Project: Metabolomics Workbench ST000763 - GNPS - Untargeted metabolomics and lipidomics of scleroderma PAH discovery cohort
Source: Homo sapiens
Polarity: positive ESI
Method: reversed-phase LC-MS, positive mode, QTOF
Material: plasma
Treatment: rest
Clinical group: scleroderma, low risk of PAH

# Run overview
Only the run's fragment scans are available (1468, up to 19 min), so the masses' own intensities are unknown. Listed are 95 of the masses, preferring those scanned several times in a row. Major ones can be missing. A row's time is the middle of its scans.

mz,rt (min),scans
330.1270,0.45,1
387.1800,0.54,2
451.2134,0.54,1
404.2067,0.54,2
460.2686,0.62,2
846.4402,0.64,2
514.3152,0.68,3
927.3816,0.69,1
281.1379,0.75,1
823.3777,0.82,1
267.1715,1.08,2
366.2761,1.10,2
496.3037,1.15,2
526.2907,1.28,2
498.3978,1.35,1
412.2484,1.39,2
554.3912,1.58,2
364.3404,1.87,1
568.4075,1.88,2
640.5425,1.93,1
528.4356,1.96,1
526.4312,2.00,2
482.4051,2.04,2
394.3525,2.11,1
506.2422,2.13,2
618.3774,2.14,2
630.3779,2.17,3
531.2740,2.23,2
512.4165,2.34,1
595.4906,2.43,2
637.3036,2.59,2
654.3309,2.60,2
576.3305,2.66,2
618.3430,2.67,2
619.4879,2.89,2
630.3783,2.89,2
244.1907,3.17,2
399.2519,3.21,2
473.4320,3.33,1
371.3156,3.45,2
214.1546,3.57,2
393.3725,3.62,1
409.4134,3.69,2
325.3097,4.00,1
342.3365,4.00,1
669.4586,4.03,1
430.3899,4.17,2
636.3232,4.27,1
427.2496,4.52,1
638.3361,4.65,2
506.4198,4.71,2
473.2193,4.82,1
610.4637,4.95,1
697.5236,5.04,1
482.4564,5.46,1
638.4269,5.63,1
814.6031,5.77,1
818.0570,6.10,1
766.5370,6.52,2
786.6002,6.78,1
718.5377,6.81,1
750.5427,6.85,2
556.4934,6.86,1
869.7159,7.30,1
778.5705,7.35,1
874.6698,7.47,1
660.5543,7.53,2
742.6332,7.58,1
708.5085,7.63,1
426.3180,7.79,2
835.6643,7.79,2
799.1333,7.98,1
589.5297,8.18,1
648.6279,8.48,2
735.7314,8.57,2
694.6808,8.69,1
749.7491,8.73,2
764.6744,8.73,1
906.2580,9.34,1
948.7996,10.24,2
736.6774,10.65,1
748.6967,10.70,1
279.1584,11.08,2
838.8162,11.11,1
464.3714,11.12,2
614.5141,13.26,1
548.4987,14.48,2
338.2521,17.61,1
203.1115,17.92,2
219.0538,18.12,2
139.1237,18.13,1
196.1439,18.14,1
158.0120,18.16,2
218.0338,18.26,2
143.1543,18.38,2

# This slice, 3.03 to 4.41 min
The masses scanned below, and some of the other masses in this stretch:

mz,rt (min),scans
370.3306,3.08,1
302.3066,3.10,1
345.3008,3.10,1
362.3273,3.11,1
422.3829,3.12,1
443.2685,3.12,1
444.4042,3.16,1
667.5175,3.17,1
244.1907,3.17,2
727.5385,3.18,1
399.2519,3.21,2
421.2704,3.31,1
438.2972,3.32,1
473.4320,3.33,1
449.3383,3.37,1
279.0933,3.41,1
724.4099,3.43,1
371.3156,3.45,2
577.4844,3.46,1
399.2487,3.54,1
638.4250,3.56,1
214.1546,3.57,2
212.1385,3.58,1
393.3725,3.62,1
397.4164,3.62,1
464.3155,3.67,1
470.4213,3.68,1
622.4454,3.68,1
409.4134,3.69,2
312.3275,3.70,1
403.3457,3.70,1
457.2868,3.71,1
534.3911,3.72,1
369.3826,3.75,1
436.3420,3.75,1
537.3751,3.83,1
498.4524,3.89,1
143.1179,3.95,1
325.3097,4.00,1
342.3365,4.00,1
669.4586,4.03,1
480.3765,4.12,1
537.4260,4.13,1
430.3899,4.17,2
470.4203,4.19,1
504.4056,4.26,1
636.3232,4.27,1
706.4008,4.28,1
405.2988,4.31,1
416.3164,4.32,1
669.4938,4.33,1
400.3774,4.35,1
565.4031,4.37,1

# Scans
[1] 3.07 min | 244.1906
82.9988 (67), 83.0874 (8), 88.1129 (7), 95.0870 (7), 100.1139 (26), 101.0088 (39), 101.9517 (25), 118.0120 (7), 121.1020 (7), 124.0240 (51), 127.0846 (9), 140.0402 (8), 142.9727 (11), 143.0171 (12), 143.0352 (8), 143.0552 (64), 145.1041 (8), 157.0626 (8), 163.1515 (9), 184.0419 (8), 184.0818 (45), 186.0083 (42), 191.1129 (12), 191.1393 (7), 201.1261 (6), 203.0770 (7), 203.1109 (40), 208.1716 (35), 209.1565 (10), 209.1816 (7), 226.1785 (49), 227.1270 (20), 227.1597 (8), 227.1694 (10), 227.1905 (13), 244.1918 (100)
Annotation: Composition C13H26NO3+; not identified further. This scan alone may not settle the call. Some main peaks are unassigned, so the spectrum may be mixed.

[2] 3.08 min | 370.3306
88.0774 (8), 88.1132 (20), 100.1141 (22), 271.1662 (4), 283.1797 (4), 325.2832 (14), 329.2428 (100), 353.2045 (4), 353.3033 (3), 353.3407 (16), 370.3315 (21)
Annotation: Ion formula probably C22H44NO3+. This ion alone may not settle the call. Some main peaks are unassigned, so the spectrum may be mixed.

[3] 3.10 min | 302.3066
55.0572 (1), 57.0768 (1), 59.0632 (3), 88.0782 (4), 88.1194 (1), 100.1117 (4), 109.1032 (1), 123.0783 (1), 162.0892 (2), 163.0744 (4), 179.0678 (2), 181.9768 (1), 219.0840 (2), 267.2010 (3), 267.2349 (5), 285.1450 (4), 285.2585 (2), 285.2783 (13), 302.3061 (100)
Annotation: Composition C18H40NO2+; not identified further. This scan alone may not settle the call.

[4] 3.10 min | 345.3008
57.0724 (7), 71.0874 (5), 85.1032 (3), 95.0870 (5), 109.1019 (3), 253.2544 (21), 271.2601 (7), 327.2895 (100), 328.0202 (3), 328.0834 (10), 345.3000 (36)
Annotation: Likely formula C20H40O4 ([M+H]+, ion C20H41O4+). This scan alone may not settle the call.
Peak assignments:
253.2544 C17H33O+
327.2895 C20H39O3+
345.3000 precursor

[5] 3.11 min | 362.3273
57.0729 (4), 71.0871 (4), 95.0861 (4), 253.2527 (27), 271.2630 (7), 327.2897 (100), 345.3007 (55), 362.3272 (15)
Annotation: Appears at about the same time as scan 4, and the two masses fit one molecule, C20H40O4, as [M+H]+ there and [M+NH4]+ here. Likely the lipid MG 17:0 (C20H40O4, [M+NH4]+).
Peak assignments:
253.2527 C17H33O+
271.2630 C17H35O2+
327.2897 C20H39O3+
345.3007 C20H41O4+
362.3272 precursor

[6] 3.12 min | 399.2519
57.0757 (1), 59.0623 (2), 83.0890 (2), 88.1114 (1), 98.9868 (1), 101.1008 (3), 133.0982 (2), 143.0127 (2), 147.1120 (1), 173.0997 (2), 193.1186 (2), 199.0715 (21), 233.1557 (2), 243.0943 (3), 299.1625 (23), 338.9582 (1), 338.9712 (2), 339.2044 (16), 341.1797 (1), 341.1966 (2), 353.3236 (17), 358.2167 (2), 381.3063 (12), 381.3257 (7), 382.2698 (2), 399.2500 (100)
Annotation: Tentatively Tri(butoxyethyl)phosphate, CCCCOCCOP(=O)(OCCOCCCC)OCCOCCCC (C18H39O7P, [M+H]+).

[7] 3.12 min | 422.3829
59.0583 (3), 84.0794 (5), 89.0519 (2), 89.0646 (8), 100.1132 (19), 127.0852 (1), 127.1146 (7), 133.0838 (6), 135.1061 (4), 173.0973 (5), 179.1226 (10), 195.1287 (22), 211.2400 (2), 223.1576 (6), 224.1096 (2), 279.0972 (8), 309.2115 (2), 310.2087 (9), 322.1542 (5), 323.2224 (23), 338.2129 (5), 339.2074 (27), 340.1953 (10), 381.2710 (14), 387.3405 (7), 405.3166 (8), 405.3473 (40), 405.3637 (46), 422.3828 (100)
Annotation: Ion formula probably C23H52NO5+. This scan alone may not settle the call.

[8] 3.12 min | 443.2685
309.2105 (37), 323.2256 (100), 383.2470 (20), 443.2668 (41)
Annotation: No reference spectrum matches. Ranked ion formulas (unconfirmed): C29H35N2O2+, score 0.42.

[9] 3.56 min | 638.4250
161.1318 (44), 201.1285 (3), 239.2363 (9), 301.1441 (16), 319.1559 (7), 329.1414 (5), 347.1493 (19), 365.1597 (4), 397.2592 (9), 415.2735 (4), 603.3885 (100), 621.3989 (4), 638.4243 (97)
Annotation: Likely formula C35H56O9 ([M+NH4]+, ion C35H60NO9+).
Peak assignments:
161.1318 C12H17+
239.2363 C16H31O+
301.1441 C18H21O4+
319.1559 C18H23O5+
347.1493 C19H23O6+
365.1597 C19H25O7+
397.2592 C22H37O6+
603.3885 C35H55O8+
638.4243 precursor

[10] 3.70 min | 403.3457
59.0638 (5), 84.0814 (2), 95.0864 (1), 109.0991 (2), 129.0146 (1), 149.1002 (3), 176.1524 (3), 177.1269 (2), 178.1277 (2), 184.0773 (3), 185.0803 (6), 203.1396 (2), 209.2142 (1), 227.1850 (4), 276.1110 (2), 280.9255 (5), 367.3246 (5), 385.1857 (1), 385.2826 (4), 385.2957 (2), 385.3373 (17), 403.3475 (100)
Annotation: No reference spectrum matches. Formula: undetermined. Precursor loses H2O to 385.3373, 2 H2O to 367.3246. Fragments with one fitting formula: 84.0814 C5H10N+.

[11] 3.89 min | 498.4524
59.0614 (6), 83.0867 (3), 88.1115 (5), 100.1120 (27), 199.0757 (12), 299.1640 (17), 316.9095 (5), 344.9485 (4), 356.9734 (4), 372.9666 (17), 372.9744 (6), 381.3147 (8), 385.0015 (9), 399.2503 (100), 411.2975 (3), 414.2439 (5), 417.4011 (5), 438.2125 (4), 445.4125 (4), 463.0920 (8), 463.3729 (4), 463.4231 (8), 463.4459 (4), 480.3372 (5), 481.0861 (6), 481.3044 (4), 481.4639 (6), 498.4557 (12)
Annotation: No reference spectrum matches. Formula: undetermined. Fragments with one fitting formula: 100.1120 C6H14N+, 88.1115 C5H14N+, 59.0614 C2H7N2+.

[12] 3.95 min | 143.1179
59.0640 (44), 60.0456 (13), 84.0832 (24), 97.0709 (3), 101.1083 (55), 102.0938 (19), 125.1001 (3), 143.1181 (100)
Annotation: Ion formula probably C7H15N2O+. This spectrum alone may not be enough to confirm it.

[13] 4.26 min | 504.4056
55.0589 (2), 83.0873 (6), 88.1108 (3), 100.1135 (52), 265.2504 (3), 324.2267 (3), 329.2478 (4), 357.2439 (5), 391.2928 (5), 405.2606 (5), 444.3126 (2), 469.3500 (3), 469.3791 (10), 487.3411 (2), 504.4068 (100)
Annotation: Ion formula probably C31H54NO4+. This scan alone may not settle the call.
Peak assignments:
100.1135 C6H14N+
329.2478 C22H33O2+
504.4068 precursor

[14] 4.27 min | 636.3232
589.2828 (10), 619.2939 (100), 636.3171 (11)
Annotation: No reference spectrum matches. Ranked ion formulas (unconfirmed): C35H46N3O8+, score 0.13.

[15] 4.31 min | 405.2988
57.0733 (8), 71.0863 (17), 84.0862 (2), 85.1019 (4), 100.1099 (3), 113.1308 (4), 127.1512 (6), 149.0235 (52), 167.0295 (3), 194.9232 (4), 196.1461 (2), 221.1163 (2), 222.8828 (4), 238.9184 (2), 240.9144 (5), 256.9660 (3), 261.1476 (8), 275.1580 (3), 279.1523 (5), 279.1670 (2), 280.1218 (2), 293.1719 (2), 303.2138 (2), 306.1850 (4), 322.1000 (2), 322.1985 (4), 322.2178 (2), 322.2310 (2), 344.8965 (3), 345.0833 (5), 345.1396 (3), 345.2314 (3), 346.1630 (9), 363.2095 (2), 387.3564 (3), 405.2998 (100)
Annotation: Likely formula C25H40O4 ([M+H]+, ion C25H41O4+). Likely class: Benzene and substituted derivatives.
Peak assignments:
71.0863 C5H11+
85.1019 C6H13+
149.0235 C8H5O3+
261.1476 C16H21O3+
405.2998 precursor
Possible structures for C25H40O4 [M+H]+ (probability):
2-(15-methylhexadecoxycarbonyl)benzoic acid, CC(C)CCCCCCCCCCCCCCOC(=O)c1ccccc1C(=O)O 8%
CC(C)CCCCCCOC(=O)c1ccccc1C(=O)OCCCCCC(C)C 6%
2-(14-methylhexadecoxycarbonyl)benzoic acid, CCC(C)CCCCCCCCCCCCCOC(=O)c1ccccc1C(=O)O 6%
1-O-ethyl 2-O-pentadecyl benzene-1,2-dicarboxylate, CCCCCCCCCCCCCCCOC(=O)c1ccccc1C(=O)OCC 3%
something else 77%

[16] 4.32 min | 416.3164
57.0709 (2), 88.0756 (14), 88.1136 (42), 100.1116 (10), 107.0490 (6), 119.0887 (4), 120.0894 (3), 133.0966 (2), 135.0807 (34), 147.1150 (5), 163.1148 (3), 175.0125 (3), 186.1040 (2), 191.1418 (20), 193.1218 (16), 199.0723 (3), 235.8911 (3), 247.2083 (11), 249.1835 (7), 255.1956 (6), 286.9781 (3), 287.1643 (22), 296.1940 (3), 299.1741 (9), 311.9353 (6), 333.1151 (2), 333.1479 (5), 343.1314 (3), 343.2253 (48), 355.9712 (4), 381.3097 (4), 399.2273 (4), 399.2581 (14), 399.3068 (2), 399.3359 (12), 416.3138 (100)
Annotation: Composition C26H42NO3+; not identified further. This scan alone may not settle the call.
Peak assignments:
57.0709 C4H9+
88.0756 C4H10NO+
100.1116 C6H14N+
107.0490 C7H7O+
135.0807 C9H11O+
193.1218 C12H17O2+
255.1956 C15H27O3+
287.1643 C18H23O3+
343.2253 C22H31O3+
416.3138 precursor

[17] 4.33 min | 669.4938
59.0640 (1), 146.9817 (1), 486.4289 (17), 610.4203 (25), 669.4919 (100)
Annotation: A weak lead: SM 30:1;O2, C35H71N2O6P, [M+Na]+.
Peak assignments:
610.4203 C32H62NNaO6P+
669.4919 precursor

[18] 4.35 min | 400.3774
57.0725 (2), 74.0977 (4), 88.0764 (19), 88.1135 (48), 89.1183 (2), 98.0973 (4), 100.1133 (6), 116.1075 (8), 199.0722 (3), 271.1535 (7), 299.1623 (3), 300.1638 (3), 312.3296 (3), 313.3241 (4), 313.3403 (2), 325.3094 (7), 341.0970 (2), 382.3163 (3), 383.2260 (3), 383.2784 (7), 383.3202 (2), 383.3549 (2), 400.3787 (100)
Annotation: Likely formula C24H49NO3 ([M+H]+, ion C24H50NO3+).

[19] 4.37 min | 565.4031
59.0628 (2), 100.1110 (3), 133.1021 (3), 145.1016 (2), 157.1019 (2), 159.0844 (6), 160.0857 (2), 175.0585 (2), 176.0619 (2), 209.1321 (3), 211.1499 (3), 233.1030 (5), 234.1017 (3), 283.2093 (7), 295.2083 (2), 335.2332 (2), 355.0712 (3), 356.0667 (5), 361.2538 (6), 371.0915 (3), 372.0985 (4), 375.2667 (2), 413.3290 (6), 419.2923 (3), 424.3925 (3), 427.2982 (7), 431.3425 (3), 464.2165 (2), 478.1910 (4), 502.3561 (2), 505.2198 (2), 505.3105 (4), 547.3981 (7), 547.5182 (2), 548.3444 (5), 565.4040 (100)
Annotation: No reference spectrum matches. Formula: undetermined. Precursor loses H2O to 547.3981. Fragments with one fitting formula: 157.1019 C12H13+, 145.1016 C11H13+, 133.1021 C10H13+.

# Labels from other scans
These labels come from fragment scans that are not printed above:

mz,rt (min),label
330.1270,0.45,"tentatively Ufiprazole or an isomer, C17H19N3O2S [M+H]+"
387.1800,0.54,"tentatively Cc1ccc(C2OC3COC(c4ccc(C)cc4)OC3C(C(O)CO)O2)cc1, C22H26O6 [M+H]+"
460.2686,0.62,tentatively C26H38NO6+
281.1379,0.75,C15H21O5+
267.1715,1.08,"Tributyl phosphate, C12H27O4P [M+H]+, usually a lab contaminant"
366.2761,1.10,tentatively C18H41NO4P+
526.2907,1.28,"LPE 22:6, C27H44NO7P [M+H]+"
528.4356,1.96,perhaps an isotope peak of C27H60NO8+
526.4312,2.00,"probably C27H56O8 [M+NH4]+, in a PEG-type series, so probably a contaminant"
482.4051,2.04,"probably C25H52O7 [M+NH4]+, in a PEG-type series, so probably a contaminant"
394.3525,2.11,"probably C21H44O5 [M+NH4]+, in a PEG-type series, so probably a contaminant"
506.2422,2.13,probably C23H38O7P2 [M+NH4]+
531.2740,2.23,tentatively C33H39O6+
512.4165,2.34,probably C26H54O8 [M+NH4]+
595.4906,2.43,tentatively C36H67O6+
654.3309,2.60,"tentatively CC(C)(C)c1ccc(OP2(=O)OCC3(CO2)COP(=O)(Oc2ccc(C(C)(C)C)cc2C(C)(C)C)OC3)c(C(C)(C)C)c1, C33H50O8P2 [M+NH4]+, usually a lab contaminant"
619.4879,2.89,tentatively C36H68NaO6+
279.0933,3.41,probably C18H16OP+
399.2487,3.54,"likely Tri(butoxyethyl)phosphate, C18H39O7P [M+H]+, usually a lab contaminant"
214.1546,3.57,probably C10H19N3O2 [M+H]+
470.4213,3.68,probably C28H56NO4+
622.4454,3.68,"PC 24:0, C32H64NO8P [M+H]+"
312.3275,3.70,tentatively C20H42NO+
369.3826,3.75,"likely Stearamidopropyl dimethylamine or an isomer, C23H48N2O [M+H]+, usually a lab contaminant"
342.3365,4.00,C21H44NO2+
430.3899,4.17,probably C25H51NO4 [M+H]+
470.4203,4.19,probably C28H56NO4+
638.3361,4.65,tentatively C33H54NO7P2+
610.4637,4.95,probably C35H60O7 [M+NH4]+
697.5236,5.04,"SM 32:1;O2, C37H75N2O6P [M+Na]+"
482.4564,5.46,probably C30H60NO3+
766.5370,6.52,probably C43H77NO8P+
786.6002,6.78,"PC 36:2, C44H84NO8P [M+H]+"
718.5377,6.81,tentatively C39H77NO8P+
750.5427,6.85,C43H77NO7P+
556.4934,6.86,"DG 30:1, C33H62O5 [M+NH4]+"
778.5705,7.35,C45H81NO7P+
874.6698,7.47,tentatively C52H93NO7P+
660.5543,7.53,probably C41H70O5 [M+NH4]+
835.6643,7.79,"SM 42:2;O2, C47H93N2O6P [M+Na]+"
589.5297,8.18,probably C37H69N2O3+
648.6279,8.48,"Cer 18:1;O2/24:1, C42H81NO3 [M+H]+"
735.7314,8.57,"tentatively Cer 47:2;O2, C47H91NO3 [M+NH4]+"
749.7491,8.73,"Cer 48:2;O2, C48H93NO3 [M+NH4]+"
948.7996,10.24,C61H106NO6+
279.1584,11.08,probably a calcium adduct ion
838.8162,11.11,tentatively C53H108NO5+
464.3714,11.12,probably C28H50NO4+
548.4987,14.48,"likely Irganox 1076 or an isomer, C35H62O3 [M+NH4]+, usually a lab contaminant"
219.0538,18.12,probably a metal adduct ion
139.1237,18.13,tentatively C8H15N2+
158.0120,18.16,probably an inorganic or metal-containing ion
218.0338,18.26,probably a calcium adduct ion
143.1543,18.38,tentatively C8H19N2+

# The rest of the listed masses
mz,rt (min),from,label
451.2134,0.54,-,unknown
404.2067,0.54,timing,probably [M+NH4]+ of the molecule that gives 387.1800 (C22H26O6)
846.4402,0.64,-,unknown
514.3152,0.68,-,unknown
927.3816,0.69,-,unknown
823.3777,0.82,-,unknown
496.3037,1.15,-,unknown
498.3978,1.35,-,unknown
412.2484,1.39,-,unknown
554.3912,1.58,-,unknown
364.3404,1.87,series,"likely a PEG-type polymer or detergent, in a series with steps of C2H4O"
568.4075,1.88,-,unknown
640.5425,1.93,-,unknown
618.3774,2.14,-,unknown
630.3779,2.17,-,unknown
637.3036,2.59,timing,"probably [M+H]+ of the molecule that gives 654.3309 (C33H50O8P2), usually a lab contaminant"
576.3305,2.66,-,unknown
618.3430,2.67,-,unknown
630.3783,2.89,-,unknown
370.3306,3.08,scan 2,tentatively C22H44NO3+ (the spectrum may be mixed)
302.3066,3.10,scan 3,probably C18H40NO2+
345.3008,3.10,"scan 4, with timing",probably [M+H]+ of the molecule that gives 362.3273 (likely MG 17:0)
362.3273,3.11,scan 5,"likely MG 17:0, C20H40O4 [M+NH4]+"
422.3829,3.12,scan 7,tentatively C23H52NO5+
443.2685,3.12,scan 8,unknown
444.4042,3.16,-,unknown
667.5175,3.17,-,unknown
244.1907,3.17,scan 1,probably C13H26NO3+ (the spectrum may be mixed)
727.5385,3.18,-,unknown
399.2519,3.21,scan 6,"tentatively Tri(butoxyethyl)phosphate, C18H39O7P [M+H]+, usually a lab contaminant"
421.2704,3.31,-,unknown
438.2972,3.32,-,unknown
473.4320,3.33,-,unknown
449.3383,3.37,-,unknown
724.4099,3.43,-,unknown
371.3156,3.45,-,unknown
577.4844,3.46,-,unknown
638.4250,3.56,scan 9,probably C35H56O9 [M+NH4]+
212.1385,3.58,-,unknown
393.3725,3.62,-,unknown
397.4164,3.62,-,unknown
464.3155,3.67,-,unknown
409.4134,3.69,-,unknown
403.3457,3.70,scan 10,unknown
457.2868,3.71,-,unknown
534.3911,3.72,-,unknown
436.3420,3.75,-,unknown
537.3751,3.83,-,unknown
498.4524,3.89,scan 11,unknown
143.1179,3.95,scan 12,tentatively C7H15N2O+
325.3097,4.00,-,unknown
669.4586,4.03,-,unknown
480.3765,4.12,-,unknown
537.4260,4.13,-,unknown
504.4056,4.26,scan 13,tentatively C31H54NO4+
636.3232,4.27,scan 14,unknown
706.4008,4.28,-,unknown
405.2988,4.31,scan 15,probably C25H40O4 [M+H]+
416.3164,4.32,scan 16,probably C26H42NO3+
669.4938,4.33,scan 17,"tentatively SM 30:1;O2, C35H71N2O6P [M+Na]+"
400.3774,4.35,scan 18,probably C24H49NO3 [M+H]+
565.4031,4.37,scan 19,unknown
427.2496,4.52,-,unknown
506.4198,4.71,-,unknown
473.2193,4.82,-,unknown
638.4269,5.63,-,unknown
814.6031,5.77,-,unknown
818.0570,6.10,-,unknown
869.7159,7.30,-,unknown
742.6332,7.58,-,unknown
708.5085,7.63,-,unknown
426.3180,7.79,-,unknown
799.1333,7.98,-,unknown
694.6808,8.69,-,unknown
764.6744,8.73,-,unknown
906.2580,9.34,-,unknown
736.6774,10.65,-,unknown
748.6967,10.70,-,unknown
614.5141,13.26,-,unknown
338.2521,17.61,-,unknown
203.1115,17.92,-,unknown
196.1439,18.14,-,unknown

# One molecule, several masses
- At 0.54 min, 2 masses probably come from one molecule, tentatively Cc1ccc(C2OC3COC(c4ccc(C)cc4)OC3C(C(O)CO)O2)cc1 (C22H26O6): 387.1800 [M+H]+ and 404.2067 [M+NH4]+.
- At 2.60 min, 2 masses probably come from one molecule, tentatively CC(C)(C)c1ccc(OP2(=O)OCC3(CO2)COP(=O)(Oc2ccc(C(C)(C)C)cc2C(C)(C)C)OC3)c(C(C)(C)C)c1 (C33H50O8P2), usually a lab contaminant: 654.3309 [M+NH4]+ and 637.3036 [M+H]+.
- At 3.11 min, 2 masses probably come from one molecule, likely MG 17:0 (C20H40O4): 362.3273 [M+NH4]+ and 345.3008 [M+H]+.